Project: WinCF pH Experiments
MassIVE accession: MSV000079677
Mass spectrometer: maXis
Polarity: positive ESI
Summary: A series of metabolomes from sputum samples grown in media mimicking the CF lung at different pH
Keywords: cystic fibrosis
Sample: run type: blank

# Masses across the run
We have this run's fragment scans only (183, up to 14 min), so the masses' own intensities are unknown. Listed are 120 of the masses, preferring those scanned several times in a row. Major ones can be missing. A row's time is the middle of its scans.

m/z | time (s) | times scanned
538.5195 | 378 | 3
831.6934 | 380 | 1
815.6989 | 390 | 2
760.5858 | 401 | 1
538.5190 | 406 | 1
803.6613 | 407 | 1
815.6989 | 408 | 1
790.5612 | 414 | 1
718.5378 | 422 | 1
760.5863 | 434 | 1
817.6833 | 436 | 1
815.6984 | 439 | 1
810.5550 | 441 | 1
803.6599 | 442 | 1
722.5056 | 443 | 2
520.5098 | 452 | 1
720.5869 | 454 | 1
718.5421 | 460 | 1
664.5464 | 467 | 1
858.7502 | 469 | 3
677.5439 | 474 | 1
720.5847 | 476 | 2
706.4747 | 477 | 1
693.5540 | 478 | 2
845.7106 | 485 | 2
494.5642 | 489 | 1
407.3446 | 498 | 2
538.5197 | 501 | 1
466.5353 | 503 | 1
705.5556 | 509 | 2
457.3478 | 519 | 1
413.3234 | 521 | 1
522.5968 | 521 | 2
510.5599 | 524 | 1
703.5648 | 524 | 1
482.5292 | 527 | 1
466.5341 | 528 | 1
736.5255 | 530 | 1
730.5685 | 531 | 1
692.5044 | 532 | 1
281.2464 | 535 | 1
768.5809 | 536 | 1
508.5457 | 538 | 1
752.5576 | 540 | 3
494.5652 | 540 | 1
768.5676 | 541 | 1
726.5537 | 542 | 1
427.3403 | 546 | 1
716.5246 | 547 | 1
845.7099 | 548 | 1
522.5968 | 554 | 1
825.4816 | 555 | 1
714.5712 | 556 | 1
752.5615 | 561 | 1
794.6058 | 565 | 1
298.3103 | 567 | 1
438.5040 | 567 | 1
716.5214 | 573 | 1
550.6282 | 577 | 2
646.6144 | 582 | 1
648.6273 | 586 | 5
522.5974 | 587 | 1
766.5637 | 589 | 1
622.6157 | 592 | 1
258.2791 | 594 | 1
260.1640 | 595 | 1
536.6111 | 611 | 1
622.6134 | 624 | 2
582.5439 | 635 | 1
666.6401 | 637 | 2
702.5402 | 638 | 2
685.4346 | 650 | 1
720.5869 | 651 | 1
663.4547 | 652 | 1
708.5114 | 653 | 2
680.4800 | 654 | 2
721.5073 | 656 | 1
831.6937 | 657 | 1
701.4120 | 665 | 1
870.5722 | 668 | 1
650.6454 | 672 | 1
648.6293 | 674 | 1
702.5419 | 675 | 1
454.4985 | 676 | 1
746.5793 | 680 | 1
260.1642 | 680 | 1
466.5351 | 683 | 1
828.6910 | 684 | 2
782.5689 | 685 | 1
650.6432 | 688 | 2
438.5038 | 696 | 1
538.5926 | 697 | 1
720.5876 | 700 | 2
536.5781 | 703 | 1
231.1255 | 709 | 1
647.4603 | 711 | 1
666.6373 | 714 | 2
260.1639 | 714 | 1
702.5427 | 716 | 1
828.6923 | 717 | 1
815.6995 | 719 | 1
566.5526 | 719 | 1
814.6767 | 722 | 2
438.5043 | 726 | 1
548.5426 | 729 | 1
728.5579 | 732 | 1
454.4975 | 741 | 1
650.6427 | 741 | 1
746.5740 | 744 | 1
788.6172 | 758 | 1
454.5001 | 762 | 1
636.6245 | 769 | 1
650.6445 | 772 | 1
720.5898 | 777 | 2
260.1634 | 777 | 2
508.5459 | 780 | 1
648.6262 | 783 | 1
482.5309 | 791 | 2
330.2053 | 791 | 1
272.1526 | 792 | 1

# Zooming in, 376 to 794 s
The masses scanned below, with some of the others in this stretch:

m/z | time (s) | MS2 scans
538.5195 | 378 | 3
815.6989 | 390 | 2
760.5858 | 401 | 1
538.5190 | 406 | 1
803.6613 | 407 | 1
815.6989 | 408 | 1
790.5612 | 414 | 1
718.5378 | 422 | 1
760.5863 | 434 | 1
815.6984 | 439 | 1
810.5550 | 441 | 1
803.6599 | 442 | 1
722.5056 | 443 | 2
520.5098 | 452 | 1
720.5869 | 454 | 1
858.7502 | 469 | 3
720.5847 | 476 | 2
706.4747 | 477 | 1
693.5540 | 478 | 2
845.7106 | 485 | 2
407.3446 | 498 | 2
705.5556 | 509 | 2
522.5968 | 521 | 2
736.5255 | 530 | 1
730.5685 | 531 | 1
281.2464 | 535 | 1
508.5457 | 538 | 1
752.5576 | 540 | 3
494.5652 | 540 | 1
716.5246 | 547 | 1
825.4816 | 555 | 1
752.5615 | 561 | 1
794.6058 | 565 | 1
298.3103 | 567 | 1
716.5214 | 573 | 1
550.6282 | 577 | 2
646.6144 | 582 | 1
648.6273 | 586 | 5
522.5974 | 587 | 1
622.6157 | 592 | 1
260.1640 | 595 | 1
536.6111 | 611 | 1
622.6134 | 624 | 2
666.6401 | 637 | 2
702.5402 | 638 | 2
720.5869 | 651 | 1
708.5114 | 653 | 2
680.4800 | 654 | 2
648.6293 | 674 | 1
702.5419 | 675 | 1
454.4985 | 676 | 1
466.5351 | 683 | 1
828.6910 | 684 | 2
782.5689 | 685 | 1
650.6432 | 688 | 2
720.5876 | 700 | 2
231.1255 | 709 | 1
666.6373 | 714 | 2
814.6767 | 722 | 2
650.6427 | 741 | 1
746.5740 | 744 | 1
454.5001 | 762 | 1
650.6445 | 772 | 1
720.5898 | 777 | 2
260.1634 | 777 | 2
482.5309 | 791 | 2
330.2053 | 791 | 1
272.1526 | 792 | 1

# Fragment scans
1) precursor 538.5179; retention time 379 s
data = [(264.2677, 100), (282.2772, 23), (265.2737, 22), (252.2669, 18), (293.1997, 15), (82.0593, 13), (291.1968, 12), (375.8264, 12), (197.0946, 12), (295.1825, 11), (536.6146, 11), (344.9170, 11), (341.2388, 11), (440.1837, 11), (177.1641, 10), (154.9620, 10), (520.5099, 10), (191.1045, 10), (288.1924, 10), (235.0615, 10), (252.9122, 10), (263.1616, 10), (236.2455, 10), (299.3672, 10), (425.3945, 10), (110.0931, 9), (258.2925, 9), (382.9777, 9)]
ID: Lipid: Cer 18:1;O2/16:0 (C34H67NO3, [M+H]+).
Annotated peaks:
- 520.5099 C34H66NO2+ (loss of H2O)
- 282.2772 C18H36NO+
- 264.2677 C18H34N+
- 252.2669 C17H34N+
- 177.1641 C13H21+

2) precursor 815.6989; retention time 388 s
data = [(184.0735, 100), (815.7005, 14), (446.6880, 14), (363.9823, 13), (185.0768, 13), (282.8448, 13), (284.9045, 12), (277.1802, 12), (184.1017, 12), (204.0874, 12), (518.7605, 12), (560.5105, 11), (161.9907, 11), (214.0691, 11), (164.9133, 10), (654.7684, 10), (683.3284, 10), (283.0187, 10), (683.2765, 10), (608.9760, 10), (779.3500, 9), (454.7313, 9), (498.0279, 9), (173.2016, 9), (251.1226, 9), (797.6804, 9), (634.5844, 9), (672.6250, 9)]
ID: Level 3: SM 42:1;O2 | C47H95N2O6P | [M+H]+.
Annotated peaks:
- 815.7005 C47H96N2O6P+ precursor
- 277.1802 C17H25O3+
- 173.2016 C10H25N2+

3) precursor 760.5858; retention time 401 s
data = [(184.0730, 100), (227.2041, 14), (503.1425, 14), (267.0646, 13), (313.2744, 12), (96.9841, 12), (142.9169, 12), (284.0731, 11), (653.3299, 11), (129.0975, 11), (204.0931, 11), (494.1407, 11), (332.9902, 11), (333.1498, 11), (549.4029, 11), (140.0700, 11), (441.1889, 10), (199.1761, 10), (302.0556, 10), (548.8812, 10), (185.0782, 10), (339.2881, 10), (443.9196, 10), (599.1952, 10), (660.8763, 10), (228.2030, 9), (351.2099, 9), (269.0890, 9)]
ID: phosphatidylcholine; PC 34:1; C42H82NO8P; [M+H]+.
Annotated peaks:
- 339.2881 C21H39O3+
- 313.2744 C19H37O3+
- 140.0700 C7H10NO2+

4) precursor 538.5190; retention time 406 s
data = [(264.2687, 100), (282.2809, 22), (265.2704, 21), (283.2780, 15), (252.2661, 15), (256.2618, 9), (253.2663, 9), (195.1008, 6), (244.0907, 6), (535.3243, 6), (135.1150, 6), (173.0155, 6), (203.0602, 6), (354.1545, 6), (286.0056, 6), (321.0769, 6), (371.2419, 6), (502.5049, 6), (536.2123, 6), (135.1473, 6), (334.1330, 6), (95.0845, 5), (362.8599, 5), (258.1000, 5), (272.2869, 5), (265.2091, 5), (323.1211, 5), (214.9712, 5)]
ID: Lipid: Cer 18:1;O2/16:0 (C34H67NO3, [M+H]+).
Annotated peaks:
- 264.2687 C18H34N+
- 256.2618 C16H34NO+
- 95.0845 C7H11+

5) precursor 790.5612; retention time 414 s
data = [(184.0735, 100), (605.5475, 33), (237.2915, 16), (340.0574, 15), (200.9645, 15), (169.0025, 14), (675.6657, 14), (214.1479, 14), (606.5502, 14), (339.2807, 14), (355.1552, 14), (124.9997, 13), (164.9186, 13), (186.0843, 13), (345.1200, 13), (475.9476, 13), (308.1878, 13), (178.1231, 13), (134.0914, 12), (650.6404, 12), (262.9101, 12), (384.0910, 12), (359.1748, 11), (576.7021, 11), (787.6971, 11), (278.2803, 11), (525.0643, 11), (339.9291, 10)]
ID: Lipid: PS 36:1 (C42H80NO10P, [M+H]+).
Annotated peaks:
- 605.5475 C39H73O4+
- 359.1748 C21H28O3P+
- 355.1552 C21H23O5+
- 178.1231 C11H16NO+

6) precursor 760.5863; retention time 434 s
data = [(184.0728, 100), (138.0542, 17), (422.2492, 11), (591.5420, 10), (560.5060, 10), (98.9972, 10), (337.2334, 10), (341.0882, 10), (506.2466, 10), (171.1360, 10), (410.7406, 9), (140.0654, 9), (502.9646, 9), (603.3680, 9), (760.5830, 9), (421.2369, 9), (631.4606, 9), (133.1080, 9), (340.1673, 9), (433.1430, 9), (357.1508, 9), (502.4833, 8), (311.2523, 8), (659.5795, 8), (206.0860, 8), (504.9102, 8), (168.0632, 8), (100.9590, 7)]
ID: PC 34:1, C42H82NO8P, [M+H]+; phosphatidylcholine by its class-specific fragments.
Annotated peaks:
- 760.5830 C42H83NO8P+ precursor
- 560.5060 C36H66NO3+
- 502.4833 C30H64NO4+
- 421.2369 C20H38O7P+
- 138.0542 C7H8NO2+

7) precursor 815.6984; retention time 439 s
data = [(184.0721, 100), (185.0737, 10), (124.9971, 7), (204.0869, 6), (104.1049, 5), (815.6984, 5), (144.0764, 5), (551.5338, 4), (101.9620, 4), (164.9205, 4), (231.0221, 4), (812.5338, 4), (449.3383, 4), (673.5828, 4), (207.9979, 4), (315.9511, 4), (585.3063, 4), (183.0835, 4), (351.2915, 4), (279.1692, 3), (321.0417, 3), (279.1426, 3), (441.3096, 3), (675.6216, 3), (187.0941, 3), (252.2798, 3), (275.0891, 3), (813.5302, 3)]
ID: SM 42:1;O2, C47H95N2O6P, [M+H]+; sphingomyelin by its class-specific fragments.
Annotated peaks:
- 815.6984 C47H96N2O6P+ precursor
- 124.9971 C4HN2O3+

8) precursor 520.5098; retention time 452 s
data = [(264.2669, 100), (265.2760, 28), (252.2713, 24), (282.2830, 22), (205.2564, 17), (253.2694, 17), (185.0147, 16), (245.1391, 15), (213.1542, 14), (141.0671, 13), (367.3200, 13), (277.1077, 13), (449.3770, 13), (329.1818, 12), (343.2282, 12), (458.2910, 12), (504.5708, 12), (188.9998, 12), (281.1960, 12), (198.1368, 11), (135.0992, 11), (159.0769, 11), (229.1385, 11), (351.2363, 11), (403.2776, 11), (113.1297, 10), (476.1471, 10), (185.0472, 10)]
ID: Fragments are those of a ceramide. Mass fits Cer 18:1;O2/16:0, C34H67NO3, as [M+H-H2O]+.
Annotated peaks:
- 264.2669 C18H34N+

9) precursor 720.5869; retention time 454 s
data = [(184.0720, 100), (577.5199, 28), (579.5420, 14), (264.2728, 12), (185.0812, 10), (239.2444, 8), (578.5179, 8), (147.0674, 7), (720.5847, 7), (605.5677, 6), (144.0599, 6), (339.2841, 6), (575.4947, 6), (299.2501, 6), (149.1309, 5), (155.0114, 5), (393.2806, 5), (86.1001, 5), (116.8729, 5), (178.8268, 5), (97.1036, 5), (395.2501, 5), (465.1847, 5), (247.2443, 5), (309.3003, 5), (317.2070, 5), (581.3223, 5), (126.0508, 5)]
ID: [M+H]+ of PC O-32:0, C40H82NO7P (rule-based lipid annotation).
Annotated peaks:
- 720.5847 C40H83NO7P+ precursor
- 577.5199 C37H69O4+
- 185.0812 C9H13O4+

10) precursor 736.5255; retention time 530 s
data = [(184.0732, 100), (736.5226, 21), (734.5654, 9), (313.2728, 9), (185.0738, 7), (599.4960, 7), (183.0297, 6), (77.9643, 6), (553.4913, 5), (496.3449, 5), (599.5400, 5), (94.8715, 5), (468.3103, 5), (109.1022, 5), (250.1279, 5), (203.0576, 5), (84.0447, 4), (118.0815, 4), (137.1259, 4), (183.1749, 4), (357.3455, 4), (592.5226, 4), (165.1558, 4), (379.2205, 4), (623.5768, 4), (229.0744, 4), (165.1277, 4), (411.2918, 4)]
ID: [M+H]+ of PC O-34:6, C42H74NO7P (rule-based lipid annotation).
Annotated peaks:
- 736.5226 C42H75NO7P+ precursor
- 599.5400 C40H71O3+
- 468.3103 C22H47NO7P+
- 313.2728 C19H37O3+
- 183.1749 C12H23O+
- 84.0447 C4H6NO+

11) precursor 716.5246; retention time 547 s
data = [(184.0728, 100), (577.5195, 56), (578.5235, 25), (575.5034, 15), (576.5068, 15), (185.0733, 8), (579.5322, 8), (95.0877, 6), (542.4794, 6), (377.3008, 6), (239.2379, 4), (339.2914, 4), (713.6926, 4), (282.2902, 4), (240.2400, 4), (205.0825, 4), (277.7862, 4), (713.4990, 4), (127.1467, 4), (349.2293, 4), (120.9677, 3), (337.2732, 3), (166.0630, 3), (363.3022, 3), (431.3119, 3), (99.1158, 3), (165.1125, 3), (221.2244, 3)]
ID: Composition C39H75NO8P+; not identified further. Class: Glycerophospholipids.
Annotated peaks:
- 579.5322 C37H71O4+
- 577.5195 C37H69O4+
- 576.5068 C37H68O4+•
- 575.5034 C37H67O4+
- 542.4794 C32H64NO5+
- 239.2379 C16H31O+

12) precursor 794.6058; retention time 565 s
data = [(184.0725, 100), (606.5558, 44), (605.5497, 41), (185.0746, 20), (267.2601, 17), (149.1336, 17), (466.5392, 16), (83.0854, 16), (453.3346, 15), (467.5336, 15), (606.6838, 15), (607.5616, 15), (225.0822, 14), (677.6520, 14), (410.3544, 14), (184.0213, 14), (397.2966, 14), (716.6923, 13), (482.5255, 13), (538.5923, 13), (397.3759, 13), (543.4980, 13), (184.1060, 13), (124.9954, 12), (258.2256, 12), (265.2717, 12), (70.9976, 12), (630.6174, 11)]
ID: Lipid: PC O-38:5 (C46H84NO7P, [M+H]+).
Annotated peaks:
- 630.6174 C42H80NO2+
- 606.5558 C35H77NO4P+
- 605.5497 C39H73O4+
- 538.5923 C36H76NO+
- 453.3346 C23H50O6P+
- 83.0854 C6H11+

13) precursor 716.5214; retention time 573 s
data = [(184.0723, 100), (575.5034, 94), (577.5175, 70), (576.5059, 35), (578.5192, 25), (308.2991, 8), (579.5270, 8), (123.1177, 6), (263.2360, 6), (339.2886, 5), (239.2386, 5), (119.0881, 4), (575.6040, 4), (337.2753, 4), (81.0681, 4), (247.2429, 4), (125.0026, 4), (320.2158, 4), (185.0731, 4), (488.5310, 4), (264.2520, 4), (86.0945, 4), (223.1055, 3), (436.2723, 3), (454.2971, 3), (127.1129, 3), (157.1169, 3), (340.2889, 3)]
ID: Composition C39H75NO8P+; not identified further. Class: Glycerophospholipids.
Annotated peaks:
- 577.5175 C37H69O4+
- 575.5034 C37H67O4+
- 339.2886 C21H39O3+
- 263.2360 C18H31O+
- 123.1177 C9H15+

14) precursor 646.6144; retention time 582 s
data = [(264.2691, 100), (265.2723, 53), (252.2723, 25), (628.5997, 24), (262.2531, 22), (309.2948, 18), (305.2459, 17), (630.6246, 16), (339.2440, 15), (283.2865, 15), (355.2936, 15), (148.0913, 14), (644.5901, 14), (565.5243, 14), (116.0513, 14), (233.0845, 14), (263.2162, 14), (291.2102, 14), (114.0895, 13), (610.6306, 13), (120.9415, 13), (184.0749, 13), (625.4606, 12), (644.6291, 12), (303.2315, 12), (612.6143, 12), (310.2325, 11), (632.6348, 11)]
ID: Level 3: Cer 18:1;O2/24:2 | C42H79NO3 | [M+H]+.
Annotated peaks:
- 628.5997 C42H78NO2+ (loss of H2O)
- 305.2459 C20H33O2+
- 303.2315 C20H31O2+
- 264.2691 C18H34N+
- 262.2531 C18H32N+

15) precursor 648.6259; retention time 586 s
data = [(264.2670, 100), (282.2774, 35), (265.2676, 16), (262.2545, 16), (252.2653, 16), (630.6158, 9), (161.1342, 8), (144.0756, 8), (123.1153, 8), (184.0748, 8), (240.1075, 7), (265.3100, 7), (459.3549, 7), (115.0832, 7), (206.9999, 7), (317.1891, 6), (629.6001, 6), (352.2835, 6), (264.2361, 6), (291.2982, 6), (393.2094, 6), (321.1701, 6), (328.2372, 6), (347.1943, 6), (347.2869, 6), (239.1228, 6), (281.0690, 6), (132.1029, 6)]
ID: [M+H]+ of Cer 18:1;O2/24:1, C42H81NO3 (rule-based lipid annotation).
Annotated peaks:
- 630.6158 C42H80NO2+ (loss of H2O)
- 352.2835 C21H38NO3+
- 282.2774 C18H36NO+
- 264.2670 C18H34N+

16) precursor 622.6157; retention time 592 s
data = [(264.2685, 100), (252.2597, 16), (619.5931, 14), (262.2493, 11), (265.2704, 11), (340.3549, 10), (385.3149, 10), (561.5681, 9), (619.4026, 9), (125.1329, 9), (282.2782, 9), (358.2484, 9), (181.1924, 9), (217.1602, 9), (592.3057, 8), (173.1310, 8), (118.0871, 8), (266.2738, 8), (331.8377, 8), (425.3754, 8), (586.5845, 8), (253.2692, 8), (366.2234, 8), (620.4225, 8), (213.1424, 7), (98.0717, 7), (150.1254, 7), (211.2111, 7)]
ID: ceramide; Cer 18:1;O2/22:0; C40H79NO3; [M+H]+.
Annotated peaks:
- 340.3549 C22H46NO+
- 282.2782 C18H36NO+
- 264.2685 C18H34N+
- 125.1329 C9H17+
- 118.0871 C5H12NO2+

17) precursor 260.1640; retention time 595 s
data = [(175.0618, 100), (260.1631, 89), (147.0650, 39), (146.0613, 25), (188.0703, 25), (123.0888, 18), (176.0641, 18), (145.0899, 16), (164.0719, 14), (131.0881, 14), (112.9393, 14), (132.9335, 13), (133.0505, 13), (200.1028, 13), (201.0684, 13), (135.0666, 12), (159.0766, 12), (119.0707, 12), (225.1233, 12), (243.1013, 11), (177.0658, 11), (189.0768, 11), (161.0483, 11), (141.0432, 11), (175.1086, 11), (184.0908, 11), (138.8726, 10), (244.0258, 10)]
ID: Tentatively 2-heptyl-3-hydroxy-4(1H)-Quinolone, CCCCCCCc1nc2ccccc2c(O)c1O (C16H21NO2, [M+H]+).

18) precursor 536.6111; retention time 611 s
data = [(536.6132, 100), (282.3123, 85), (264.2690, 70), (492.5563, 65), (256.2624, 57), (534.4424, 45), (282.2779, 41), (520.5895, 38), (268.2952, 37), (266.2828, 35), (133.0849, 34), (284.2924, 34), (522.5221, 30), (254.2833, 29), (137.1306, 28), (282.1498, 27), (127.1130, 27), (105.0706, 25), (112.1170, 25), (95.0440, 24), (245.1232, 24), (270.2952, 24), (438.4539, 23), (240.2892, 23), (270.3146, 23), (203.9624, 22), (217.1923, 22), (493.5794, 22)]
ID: Best ion formula, uncertain: C37H78N+. This scan alone may not settle the call. Some main peaks are unassigned, so the spectrum may be mixed.

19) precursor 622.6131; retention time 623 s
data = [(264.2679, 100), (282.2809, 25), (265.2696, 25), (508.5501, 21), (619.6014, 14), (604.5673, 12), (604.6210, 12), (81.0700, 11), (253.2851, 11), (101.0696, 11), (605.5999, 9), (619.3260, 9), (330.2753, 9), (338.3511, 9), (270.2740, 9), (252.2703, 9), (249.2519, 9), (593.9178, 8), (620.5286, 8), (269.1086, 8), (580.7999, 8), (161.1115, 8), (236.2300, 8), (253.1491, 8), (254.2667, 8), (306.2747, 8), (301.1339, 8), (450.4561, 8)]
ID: [M+H]+ of Cer 18:1;O2/22:0, C40H79NO3 (rule-based lipid annotation).
Annotated peaks:
- 264.2679 C18H34N+
- 81.0700 C6H9+

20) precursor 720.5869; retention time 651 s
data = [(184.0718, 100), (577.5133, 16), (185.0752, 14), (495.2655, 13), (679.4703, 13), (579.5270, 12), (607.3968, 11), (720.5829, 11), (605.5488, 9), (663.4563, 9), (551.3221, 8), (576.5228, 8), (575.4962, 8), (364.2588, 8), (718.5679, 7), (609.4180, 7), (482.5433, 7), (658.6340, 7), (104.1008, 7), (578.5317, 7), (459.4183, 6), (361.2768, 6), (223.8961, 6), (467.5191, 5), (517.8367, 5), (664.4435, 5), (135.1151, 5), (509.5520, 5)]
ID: ether phosphatidylcholine; PC O-32:0; C40H82NO7P; [M+H]+.
Annotated peaks:
- 720.5829 C40H83NO7P+ precursor
- 605.5488 C39H73O4+
- 467.5191 C32H67O+
- 364.2588 C18H39NO4P+

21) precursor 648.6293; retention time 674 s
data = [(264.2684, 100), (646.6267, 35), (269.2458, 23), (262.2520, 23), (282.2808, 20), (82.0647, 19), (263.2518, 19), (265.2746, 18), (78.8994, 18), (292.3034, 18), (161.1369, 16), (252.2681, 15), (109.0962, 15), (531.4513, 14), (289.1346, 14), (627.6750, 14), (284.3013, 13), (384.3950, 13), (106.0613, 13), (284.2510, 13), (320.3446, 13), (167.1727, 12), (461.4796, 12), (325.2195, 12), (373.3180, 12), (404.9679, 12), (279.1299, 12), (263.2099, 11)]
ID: ceramide; Cer 18:1;O2/24:1; C42H81NO3; [M+H]+.
Annotated peaks:
- 284.2510 C21H32+•
- 269.2458 C17H33O2+
- 264.2684 C18H34N+
- 262.2520 C18H32N+
- 252.2681 C17H34N+
- 82.0647 C5H8N+

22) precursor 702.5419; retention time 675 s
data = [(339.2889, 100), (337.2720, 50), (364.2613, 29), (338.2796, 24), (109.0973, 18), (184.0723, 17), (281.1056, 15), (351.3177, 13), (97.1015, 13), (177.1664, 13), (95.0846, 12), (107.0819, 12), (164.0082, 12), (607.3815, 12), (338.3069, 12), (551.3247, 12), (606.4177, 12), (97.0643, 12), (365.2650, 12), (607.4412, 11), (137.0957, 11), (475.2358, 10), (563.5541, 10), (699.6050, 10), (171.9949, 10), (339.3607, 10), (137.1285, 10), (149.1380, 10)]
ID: Composition C39H77NO7P+; not identified further. Class: Glycerophospholipids.
Annotated peaks:
- 339.3607 C23H47O+
- 339.2889 C21H39O3+
- 338.3069 C21H40NO2+
- 338.2796 C17H41NO3P+
- 337.2720 C21H37O3+
- 137.0957 C9H13O+
- 97.1015 C7H13+
- 97.0643 C6H9O+
- 95.0846 C7H11+

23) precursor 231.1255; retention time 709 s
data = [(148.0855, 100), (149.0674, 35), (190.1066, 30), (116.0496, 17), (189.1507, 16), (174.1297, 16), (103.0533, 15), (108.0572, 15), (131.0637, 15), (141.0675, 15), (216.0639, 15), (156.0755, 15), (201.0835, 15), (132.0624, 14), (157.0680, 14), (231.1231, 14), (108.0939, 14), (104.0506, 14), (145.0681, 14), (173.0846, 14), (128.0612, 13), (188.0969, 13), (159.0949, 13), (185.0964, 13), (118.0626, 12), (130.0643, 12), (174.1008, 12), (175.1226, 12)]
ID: Best ion formula, uncertain: C12H15N4O+. The call may need more than this one scan. Some main peaks are unassigned, so the spectrum may be mixed.

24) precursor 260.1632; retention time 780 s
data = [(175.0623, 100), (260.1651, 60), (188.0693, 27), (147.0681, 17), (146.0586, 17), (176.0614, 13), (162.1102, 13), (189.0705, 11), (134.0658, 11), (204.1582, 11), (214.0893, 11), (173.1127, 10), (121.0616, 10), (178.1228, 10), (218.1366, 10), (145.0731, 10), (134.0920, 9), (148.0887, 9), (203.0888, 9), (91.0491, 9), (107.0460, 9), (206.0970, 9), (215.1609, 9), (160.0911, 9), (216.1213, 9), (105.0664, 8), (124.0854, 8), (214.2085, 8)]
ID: Best ion formula, uncertain: C16H22NO2+.
Structure candidates for C16H21NO2 [M+H]+, most likely first:
- 19% 2-heptyl-3-hydroxy-4(1H)-Quinolone, CCCCCCCc1nc2ccccc2c(O)c1O
- 81% other
Annotated peaks:
- 260.1651 C16H22NO2+ precursor
- 188.0693 C11H10NO2+ (loss of C5H12)
- 178.1228 C11H16NO+ (loss of C5H6O)
- 175.0623 C10H9NO2+•
- 147.0681 C9H9NO+•

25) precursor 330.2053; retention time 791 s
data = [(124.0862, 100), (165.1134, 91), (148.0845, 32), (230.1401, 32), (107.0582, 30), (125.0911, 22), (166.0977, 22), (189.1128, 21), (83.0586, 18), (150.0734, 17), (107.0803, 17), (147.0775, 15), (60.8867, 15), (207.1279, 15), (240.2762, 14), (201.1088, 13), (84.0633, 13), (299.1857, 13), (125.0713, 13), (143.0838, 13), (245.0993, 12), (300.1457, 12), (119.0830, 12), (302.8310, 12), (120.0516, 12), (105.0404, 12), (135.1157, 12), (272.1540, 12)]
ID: By mass alone: 125.0713 C6H9N2O+, 124.0862 C6H10N3+, 107.0803 C3H11N2O2+.

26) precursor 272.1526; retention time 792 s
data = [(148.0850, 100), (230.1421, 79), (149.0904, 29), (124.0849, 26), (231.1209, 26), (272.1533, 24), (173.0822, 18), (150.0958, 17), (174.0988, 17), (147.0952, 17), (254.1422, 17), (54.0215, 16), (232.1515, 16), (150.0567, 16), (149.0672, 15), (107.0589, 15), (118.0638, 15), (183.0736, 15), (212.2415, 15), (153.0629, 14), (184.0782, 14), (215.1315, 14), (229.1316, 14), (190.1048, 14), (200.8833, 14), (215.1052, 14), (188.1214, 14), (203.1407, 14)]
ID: Losses from the precursor: H2O to 254.1422, C2H2O to 230.1421.

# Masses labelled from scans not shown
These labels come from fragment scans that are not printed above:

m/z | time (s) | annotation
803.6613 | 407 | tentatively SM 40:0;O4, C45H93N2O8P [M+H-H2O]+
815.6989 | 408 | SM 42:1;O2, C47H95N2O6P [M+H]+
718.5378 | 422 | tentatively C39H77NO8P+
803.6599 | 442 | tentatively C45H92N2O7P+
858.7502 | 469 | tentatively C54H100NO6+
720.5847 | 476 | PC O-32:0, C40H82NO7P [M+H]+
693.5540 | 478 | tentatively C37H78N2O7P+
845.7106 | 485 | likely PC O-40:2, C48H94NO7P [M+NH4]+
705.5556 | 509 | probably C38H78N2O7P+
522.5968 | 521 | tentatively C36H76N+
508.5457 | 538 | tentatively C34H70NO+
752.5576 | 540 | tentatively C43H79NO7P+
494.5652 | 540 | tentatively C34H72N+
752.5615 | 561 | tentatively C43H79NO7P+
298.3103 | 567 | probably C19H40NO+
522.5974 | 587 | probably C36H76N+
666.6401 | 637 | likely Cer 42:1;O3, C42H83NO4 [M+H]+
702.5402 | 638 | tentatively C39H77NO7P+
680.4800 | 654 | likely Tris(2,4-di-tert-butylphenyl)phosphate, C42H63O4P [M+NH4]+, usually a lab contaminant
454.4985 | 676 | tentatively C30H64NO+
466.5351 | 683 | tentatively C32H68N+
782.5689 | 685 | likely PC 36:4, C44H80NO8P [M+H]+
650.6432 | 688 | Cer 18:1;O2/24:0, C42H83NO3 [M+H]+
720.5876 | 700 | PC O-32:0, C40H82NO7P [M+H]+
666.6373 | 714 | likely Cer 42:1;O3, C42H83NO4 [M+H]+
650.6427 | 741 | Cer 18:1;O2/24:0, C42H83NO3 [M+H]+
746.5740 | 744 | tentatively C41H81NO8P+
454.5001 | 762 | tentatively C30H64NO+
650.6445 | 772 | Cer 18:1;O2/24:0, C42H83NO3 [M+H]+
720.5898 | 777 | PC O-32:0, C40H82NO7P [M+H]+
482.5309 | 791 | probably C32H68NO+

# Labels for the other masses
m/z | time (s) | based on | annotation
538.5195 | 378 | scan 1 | Cer 18:1;O2/16:0, C34H67NO3 [M+H]+
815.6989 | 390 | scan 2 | SM 42:1;O2, C47H95N2O6P [M+H]+
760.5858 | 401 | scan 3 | PC 34:1, C42H82NO8P [M+H]+
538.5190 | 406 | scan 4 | Cer 18:1;O2/16:0, C34H67NO3 [M+H]+
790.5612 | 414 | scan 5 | PS 36:1, C42H80NO10P [M+H]+
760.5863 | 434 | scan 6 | PC 34:1, C42H82NO8P [M+H]+
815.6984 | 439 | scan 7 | SM 42:1;O2, C47H95N2O6P [M+H]+
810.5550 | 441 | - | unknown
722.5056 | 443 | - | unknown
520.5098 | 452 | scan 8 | Cer 18:1;O2/16:0, C34H67NO3 [M+H-H2O]+
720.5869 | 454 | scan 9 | PC O-32:0, C40H82NO7P [M+H]+
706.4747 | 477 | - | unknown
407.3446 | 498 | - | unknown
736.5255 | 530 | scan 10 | PC O-34:6, C42H74NO7P [M+H]+
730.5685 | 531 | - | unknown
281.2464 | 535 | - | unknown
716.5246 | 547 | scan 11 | C39H75NO8P+
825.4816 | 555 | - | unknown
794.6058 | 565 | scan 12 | PC O-38:5, C46H84NO7P [M+H]+
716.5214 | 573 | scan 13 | C39H75NO8P+
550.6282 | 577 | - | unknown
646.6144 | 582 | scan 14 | Cer 18:1;O2/24:2, C42H79NO3 [M+H]+
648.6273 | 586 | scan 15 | Cer 18:1;O2/24:1, C42H81NO3 [M+H]+
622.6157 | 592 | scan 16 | Cer 18:1;O2/22:0, C40H79NO3 [M+H]+
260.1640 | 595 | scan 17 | tentatively 2-heptyl-3-hydroxy-4(1H)-Quinolone, C16H21NO2 [M+H]+
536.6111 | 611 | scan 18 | tentatively C37H78N+ (the spectrum may be mixed)
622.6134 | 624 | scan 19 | Cer 18:1;O2/22:0, C40H79NO3 [M+H]+
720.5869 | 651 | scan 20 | PC O-32:0, C40H82NO7P [M+H]+
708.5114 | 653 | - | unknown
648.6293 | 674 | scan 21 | Cer 18:1;O2/24:1, C42H81NO3 [M+H]+
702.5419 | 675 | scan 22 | C39H77NO7P+
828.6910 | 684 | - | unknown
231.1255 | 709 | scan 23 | tentatively C12H15N4O+ (the spectrum may be mixed)
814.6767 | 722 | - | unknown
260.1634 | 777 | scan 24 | tentatively C16H22NO2+
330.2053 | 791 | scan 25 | unknown
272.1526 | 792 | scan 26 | unknown